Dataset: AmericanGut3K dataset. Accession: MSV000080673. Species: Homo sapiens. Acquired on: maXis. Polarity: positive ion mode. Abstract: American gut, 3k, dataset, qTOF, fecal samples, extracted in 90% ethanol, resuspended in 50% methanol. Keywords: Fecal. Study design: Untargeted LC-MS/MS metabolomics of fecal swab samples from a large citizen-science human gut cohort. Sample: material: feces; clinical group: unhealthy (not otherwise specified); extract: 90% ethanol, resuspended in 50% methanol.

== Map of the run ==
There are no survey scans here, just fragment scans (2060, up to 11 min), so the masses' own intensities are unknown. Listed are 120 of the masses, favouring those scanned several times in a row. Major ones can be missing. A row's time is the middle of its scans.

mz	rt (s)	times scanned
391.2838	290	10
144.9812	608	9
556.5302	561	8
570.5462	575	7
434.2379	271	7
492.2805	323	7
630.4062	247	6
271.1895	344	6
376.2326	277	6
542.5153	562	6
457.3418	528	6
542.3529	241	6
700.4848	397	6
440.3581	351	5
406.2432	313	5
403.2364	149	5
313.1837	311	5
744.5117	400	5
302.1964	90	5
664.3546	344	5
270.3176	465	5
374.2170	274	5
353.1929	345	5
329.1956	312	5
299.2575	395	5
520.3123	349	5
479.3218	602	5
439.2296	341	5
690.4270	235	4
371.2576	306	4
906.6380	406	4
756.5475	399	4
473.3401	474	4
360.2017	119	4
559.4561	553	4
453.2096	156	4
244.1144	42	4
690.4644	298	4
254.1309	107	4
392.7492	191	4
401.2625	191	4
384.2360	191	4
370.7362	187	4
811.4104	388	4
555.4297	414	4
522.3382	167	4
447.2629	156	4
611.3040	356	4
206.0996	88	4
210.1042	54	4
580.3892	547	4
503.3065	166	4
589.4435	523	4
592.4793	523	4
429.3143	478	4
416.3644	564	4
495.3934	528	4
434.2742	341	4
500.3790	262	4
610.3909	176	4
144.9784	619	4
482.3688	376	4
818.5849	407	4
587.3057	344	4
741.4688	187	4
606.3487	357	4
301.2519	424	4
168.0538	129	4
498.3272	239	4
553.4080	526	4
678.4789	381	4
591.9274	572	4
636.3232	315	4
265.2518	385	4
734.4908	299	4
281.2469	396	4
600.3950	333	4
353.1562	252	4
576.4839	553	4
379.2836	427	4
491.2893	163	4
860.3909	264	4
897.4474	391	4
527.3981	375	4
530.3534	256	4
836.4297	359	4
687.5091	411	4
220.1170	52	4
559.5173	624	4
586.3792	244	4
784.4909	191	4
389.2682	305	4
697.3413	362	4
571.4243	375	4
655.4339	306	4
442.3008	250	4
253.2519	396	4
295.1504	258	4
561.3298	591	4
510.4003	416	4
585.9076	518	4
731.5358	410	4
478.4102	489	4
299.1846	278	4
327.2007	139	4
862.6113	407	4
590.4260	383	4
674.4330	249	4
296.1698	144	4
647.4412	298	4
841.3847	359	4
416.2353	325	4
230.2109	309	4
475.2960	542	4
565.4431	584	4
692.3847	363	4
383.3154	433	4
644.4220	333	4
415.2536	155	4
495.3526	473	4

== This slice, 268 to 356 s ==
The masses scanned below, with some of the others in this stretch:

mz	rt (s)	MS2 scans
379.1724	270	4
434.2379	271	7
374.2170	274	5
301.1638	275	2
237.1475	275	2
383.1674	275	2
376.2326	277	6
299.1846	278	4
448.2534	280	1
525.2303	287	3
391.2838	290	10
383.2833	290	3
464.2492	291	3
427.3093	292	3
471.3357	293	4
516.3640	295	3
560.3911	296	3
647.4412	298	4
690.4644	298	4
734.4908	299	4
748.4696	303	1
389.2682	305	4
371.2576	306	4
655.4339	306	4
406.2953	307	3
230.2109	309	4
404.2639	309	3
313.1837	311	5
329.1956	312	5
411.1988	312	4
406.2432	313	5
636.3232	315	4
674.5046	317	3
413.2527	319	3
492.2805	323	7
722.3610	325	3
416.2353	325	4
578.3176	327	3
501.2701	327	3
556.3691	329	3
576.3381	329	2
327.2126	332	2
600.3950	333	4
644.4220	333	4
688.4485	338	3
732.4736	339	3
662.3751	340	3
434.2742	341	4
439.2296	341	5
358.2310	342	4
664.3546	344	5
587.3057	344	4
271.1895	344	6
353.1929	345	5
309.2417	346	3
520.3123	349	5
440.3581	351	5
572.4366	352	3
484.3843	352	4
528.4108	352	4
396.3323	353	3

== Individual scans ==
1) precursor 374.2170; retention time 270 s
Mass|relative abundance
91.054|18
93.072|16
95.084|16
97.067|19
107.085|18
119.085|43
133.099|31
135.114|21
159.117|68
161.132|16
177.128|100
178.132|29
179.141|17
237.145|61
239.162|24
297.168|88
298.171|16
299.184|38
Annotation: Best ion formula, uncertain: C18H32NO7+. A better scan would help confirm this.

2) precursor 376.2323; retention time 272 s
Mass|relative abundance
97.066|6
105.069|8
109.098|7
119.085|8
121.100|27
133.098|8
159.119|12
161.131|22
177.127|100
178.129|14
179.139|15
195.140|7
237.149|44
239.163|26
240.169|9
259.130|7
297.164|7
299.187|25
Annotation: Best ion formula, uncertain: C18H34NO7+. Estimated probability 0.58.
Peak formulas, by exact mass: 105.069 C8H9+; 119.085 C9H11+; 121.100 C9H13+; 161.131 C12H17+; 177.127 C12H17O+; 239.163 C14H23O3+; 259.130 C16H19O3+

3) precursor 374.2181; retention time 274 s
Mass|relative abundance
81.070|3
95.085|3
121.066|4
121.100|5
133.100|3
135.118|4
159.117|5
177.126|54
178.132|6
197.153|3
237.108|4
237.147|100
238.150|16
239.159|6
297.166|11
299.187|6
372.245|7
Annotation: Best ion formula, uncertain: C18H32NO7+. A better scan would help confirm this. Estimated probability 0.85.
Peak formulas, by exact mass: 121.100 C9H13+; 177.126 C12H17O+; 237.147 C14H21O3+

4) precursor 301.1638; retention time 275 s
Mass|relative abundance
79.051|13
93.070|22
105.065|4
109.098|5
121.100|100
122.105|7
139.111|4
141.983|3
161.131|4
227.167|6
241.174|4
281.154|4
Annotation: The ion is C15H25O6+. A better scan would help confirm this. Estimated probability 0.93.
Peak formulas, by exact mass: 93.070 C7H9+; 121.100 C9H13+; 161.131 C12H17+

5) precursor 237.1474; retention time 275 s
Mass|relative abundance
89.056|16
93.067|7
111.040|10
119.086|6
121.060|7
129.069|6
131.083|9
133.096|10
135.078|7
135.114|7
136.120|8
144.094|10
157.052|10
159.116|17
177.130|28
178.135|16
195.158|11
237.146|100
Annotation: The ion is C14H21O3+. A better scan would help confirm this.

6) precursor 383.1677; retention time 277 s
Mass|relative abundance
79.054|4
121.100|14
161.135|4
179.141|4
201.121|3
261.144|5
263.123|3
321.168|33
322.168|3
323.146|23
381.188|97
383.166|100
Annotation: Ion C17H28NaO8+, likely [M+Na]+ of C17H28O8; structure open.

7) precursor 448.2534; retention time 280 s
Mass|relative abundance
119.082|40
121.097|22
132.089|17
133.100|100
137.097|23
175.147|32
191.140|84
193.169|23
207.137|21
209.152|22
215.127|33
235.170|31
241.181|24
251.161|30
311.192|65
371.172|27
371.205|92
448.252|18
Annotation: The ion is C21H38NO9+. Estimated probability 0.92.
Peak formulas, by exact mass: 133.100 C10H13+; 175.147 C13H19+; 207.137 C13H19O2+; 209.152 C13H21O2+; 215.127 C11H19O4+; 241.181 C17H23N+•; 251.161 C15H23O3+; 371.205 C19H31O7+ (C2H7NO2 lost); 448.252 precursor

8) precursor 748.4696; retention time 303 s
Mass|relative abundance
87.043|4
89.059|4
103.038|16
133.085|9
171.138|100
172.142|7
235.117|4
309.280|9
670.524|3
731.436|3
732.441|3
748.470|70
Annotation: Ion C34H70NO16+, likely [M+NH4]+ of C34H66O16; structure open. Estimated probability 0.94. Class: Carboxylic acids and derivatives.
Ranked candidates for C34H66O16 [M+NH4]+: CCCCCCCC(=O)OCCOCCOCCOCCOCCOCCOCCOCCOCCOCCOCCOCCOCC(=O)O (46%); other (54%)
Peak formulas, by exact mass: 87.043 C4H7O2+; 103.038 C4H7O3+; 171.138 C10H19O2+; 235.117 C10H19O6+; 748.470 precursor

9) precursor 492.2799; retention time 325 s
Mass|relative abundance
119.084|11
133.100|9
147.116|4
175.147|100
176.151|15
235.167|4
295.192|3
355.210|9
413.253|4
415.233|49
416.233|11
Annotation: Ion C23H42NO10+, likely [M+NH4]+ of C23H38O10; structure open. Estimated probability 0.87. Class: Carboxylic acids and derivatives.
Ranked candidates for C23H38O10 [M+NH4]+: (4,6,7,9-tetraacetyloxy-5-propyldecan-2-yl) acetate, CCCC(C(CC(C)OC(C)=O)OC(C)=O)C(OC(C)=O)C(CC(C)OC(C)=O)OC(C)=O (9%); CCCC(CC(CC(CC(CC(C)OC(C)=O)OC(C)=O)OC(C)=O)OC(C)=O)OC(C)=O (in silico) (5%); other (86%)
Peak formulas, by exact mass: 119.084 C9H11+; 133.100 C10H13+; 175.147 C13H19+; 235.167 C15H23O2+; 355.210 C19H31O6+; 413.253 C22H37O7+ (CH5NO3 lost)

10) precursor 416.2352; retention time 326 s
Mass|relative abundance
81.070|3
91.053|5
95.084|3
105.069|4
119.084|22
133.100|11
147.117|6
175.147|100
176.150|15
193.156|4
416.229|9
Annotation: [M+H]+ of C23H33N3O2S; best candidate, uncertain: Cc1cc(C(C)(C)C)cc(C)c1CN1CCN(c2ccc(S(N)(=O)=O)cc2)CC1. Estimated probability 0.53.
Ranked candidates for C23H33N3O2S [M+H]+: Cc1cc(C(C)(C)C)cc(C)c1CN1CCN(c2ccc(S(N)(=O)=O)cc2)CC1 (53%); other (47%)
Peak formulas, by exact mass: 91.053 C7H7+; 119.084 C9H11+; 133.100 C10H13+; 175.147 C13H19+; 416.229 precursor

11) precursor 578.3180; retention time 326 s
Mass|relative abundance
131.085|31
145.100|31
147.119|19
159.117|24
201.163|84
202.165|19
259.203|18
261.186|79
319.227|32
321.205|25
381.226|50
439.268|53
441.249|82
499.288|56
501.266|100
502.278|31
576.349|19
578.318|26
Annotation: Best ion formula, uncertain: C27H48NO12+. A better scan would help confirm this. Estimated probability 0.78.
Peak formulas, by exact mass: 131.085 C10H11+; 145.100 C11H13+; 201.163 C15H21+; 259.203 C18H27O+; 321.205 C19H29O4+; 381.226 C21H33O6+; 439.268 C24H39O7+; 441.249 C26H35NO5+•; 499.288 C26H43O9+ (CH5NO3 lost); 501.266 C25H41O10+ (C2H7NO2 lost); 578.318 precursor

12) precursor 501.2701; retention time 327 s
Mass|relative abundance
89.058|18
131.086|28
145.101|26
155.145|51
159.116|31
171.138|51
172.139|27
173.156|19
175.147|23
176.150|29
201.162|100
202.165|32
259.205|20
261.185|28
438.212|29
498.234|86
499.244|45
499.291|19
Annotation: Best ion formula, uncertain: C25H41O10+. A better scan would help confirm this. Some main peaks are unassigned, so the spectrum may be mixed.

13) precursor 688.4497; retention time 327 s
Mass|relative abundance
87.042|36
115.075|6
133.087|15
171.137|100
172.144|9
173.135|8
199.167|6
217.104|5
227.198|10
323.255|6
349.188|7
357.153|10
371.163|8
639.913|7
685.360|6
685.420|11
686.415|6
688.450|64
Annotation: By mass alone: 171.137 C10H19O2+, 115.075 C6H11O2+.

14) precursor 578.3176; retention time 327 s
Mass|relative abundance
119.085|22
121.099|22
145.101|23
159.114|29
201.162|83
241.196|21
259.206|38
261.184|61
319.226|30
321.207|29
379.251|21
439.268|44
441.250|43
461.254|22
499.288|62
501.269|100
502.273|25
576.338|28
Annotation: Best ion formula, uncertain: C27H48NO12+. A better scan would help confirm this. Estimated probability 0.87.
Peak formulas, by exact mass: 119.085 C9H11+; 121.099 C9H13+; 145.101 C11H13+; 201.162 C15H21+; 261.184 C17H25O2+; 319.226 C20H31O3+; 439.268 C24H39O7+; 441.250 C26H35NO5+•; 461.254 C19H41O12+; 499.288 C26H43O9+ (CH5NO3 lost); 501.269 C25H41O10+ (C2H7NO2 lost)

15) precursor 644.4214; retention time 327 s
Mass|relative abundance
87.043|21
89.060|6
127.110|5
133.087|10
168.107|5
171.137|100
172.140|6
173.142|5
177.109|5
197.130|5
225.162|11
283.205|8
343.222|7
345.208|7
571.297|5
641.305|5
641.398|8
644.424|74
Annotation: By mass alone: 89.060 C4H9O2+, 87.043 C4H7O2+.

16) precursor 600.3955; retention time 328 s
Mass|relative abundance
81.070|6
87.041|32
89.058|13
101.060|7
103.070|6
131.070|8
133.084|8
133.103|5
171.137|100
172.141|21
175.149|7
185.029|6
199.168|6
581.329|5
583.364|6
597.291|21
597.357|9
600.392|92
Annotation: Best ion formula, uncertain: C28H58NO12+. Estimated probability 0.67.
Peak formulas, by exact mass: 81.070 C6H9+; 101.060 C5H9O2+; 131.070 C6H11O3+; 171.137 C10H19O2+; 199.168 C12H23O2+; 583.364 C28H55O12+ (NH3 lost); 600.392 precursor

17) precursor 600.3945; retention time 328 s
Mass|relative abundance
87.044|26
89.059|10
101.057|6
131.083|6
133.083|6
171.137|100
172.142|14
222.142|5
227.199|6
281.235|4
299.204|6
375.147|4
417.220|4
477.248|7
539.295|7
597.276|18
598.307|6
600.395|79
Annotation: Best ion formula, uncertain: C28H58NO12+. Estimated probability 0.59.
Ranked candidates for C28H54O12 [M+NH4]+: CCCCCCCC(=O)OCCOCCOCCOCCOCCOCCOCCOCCOCCOC(C)=O (9%); CCCCCCCC(=O)OCCOCCOCCOCCOCCOCCOCCOCCOCCC(=O)OC (6%); CCCCC(CC)C(=O)OCCOCCOCCOCCOCCOCCOCCOCCOCCOC(C)=O (4%); other (81%)
Peak formulas, by exact mass: 87.044 C4H7O2+; 89.059 C4H9O2+; 171.137 C10H19O2+; 227.199 C14H27O2+; 600.395 precursor

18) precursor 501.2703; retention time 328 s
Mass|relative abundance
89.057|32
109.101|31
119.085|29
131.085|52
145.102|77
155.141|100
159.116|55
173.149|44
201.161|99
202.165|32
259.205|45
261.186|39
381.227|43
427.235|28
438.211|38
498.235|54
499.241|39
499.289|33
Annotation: Best ion formula, uncertain: C25H41O10+. A better scan would help confirm this.

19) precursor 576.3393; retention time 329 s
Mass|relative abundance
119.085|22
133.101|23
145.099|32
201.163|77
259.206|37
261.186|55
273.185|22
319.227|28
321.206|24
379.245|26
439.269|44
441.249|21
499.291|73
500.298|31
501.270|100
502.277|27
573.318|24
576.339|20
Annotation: By mass alone: 133.101 C10H13+, 119.085 C9H11+.

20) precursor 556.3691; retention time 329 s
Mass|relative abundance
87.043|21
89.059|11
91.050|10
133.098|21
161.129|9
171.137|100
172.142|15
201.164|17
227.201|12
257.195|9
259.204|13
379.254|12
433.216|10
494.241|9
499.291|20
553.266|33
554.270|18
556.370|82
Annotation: Best ion formula, uncertain: C26H54NO11+. A better scan would help confirm this. Estimated probability 0.63.
Peak formulas, by exact mass: 87.043 C4H7O2+; 89.059 C4H9O2+; 171.137 C10H19O2+; 259.204 C18H27O+; 556.370 precursor

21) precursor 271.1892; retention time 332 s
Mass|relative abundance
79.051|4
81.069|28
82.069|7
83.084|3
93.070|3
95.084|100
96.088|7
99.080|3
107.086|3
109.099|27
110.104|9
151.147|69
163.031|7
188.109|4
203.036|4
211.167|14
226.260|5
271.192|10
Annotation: The ion is C15H27O4+. A better scan would help confirm this. Some main peaks are unassigned, so the spectrum may be mixed.

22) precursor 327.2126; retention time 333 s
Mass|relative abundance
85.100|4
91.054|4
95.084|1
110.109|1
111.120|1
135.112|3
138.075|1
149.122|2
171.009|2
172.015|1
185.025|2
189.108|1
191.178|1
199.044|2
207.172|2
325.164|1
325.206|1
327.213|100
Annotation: Best ion formula, uncertain: C16H32NaO5+. This ion alone may not settle the call.

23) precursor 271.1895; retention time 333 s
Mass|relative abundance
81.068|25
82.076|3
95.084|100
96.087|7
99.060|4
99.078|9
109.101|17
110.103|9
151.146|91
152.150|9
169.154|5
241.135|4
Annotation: Ion C15H27O4+, likely [M+H]+ of C15H26O4; structure open. A better scan would help confirm this. Estimated probability 0.83.
Peak formulas, by exact mass: 81.068 C6H9+; 95.084 C7H11+; 109.101 C8H13+

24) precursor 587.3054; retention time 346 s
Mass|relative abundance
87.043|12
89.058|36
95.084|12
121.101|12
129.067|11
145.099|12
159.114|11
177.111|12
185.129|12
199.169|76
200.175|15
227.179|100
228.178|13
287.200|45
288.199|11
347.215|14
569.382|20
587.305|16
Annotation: Best ion formula, uncertain: C29H47O12+. A better scan would help confirm this. Estimated probability 0.79.
Peak formulas, by exact mass: 87.043 C4H7O2+; 89.058 C4H9O2+; 121.101 C9H13+; 199.169 C12H23O2+; 227.179 C17H23+; 287.200 C19H27O2+; 587.305 precursor

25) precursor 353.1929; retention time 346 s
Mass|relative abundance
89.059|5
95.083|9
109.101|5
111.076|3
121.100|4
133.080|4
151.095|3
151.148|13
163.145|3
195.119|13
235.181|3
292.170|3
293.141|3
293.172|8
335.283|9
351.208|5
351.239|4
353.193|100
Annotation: Best ion formula, uncertain: C17H30NaO6+. A better scan would help confirm this.

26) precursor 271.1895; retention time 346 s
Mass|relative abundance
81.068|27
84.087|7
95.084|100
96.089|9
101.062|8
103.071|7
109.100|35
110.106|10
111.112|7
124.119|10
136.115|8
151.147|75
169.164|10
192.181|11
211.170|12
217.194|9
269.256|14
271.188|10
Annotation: The ion is C15H27O4+. A better scan would help confirm this. Some main peaks are unassigned, so the spectrum may be mixed.

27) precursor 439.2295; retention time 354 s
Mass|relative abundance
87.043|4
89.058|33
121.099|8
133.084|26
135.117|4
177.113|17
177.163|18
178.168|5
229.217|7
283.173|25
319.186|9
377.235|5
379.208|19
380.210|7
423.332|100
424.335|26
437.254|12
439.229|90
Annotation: Ion C21H36NaO8+, likely [M+Na]+ of C21H36O8; structure open.

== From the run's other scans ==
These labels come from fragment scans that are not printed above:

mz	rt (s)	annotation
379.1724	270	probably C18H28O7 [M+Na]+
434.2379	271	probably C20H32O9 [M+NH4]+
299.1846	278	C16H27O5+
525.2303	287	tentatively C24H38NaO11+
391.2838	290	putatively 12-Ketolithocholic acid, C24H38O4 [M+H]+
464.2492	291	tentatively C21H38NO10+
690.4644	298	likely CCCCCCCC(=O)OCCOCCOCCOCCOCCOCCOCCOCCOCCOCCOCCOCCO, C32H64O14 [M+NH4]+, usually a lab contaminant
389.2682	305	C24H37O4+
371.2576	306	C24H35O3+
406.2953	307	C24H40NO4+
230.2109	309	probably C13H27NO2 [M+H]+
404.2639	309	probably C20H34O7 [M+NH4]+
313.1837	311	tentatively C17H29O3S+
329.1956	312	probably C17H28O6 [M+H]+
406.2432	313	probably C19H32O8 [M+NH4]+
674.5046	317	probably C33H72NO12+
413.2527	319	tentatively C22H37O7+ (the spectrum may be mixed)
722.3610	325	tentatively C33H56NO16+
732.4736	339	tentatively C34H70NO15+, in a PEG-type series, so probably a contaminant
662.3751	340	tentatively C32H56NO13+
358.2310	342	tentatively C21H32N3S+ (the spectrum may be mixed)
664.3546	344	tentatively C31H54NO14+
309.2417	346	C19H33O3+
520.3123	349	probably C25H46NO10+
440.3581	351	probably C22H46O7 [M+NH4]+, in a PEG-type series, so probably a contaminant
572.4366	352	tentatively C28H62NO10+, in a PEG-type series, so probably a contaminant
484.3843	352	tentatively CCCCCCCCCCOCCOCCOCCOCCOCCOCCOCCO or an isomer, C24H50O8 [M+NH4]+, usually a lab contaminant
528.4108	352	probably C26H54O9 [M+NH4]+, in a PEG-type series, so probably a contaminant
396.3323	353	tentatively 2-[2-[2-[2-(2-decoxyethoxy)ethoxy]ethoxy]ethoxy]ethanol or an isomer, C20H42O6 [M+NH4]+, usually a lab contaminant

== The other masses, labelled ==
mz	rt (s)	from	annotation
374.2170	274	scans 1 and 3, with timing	probably [M+NH4]+ of the molecule that gives 379.1724 (C18H28O7)
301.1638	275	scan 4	probably C15H25O6+
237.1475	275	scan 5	probably C14H21O3+
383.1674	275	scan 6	probably C17H28O8 [M+Na]+
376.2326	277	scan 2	tentatively C18H34NO7+
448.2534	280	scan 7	C21H38NO9+
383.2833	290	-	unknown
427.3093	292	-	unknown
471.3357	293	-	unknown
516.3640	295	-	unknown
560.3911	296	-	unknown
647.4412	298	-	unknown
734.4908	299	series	likely an ethoxylated polymer, one of a series 44.026 Da apart in neutral mass
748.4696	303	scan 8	probably C34H66O16 [M+NH4]+
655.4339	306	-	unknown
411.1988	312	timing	probably [M+Na]+ of the molecule that gives 406.2432 (C19H32O8)
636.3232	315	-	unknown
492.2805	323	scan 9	probably C23H38O10 [M+NH4]+
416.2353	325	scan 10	tentatively Cc1cc(C(C)(C)C)cc(C)c1CN1CCN(c2ccc(S(N)(=O)=O)cc2)CC1, C23H33N3O2S [M+H]+
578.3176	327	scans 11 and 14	tentatively C27H48NO12+
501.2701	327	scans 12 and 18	tentatively C25H41O10+ (the spectrum may be mixed)
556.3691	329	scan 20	tentatively C26H54NO11+, in a PEG-type series, so probably a contaminant
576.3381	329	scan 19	unknown
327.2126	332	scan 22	tentatively C16H32NaO5+
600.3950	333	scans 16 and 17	tentatively C28H58NO12+, in a PEG-type series, so probably a contaminant
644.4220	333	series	likely an ethoxylated polymer, one of a series 44.026 Da apart in neutral mass
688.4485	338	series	likely an ethoxylated polymer, one of a series 44.026 Da apart in neutral mass
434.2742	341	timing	probably [M+NH4]+ of the molecule that gives 439.2296 (C21H36O8)
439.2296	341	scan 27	probably C21H36O8 [M+Na]+
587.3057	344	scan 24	tentatively C29H47O12+
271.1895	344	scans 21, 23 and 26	probably C15H26O4 [M+H]+
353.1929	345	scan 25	tentatively C17H30NaO6+

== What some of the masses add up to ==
- At 270 s, 2 masses probably come from one molecule, C18H28O7: 379.1724 [M+Na]+ and 374.2170 [M+NH4]+.
- At 313 s, 2 masses probably come from one molecule, C19H32O8: 406.2432 [M+NH4]+ and 411.1988 [M+Na]+.
- At 341 s, 2 masses probably come from one molecule, C21H36O8: 439.2296 [M+Na]+ and 434.2742 [M+NH4]+.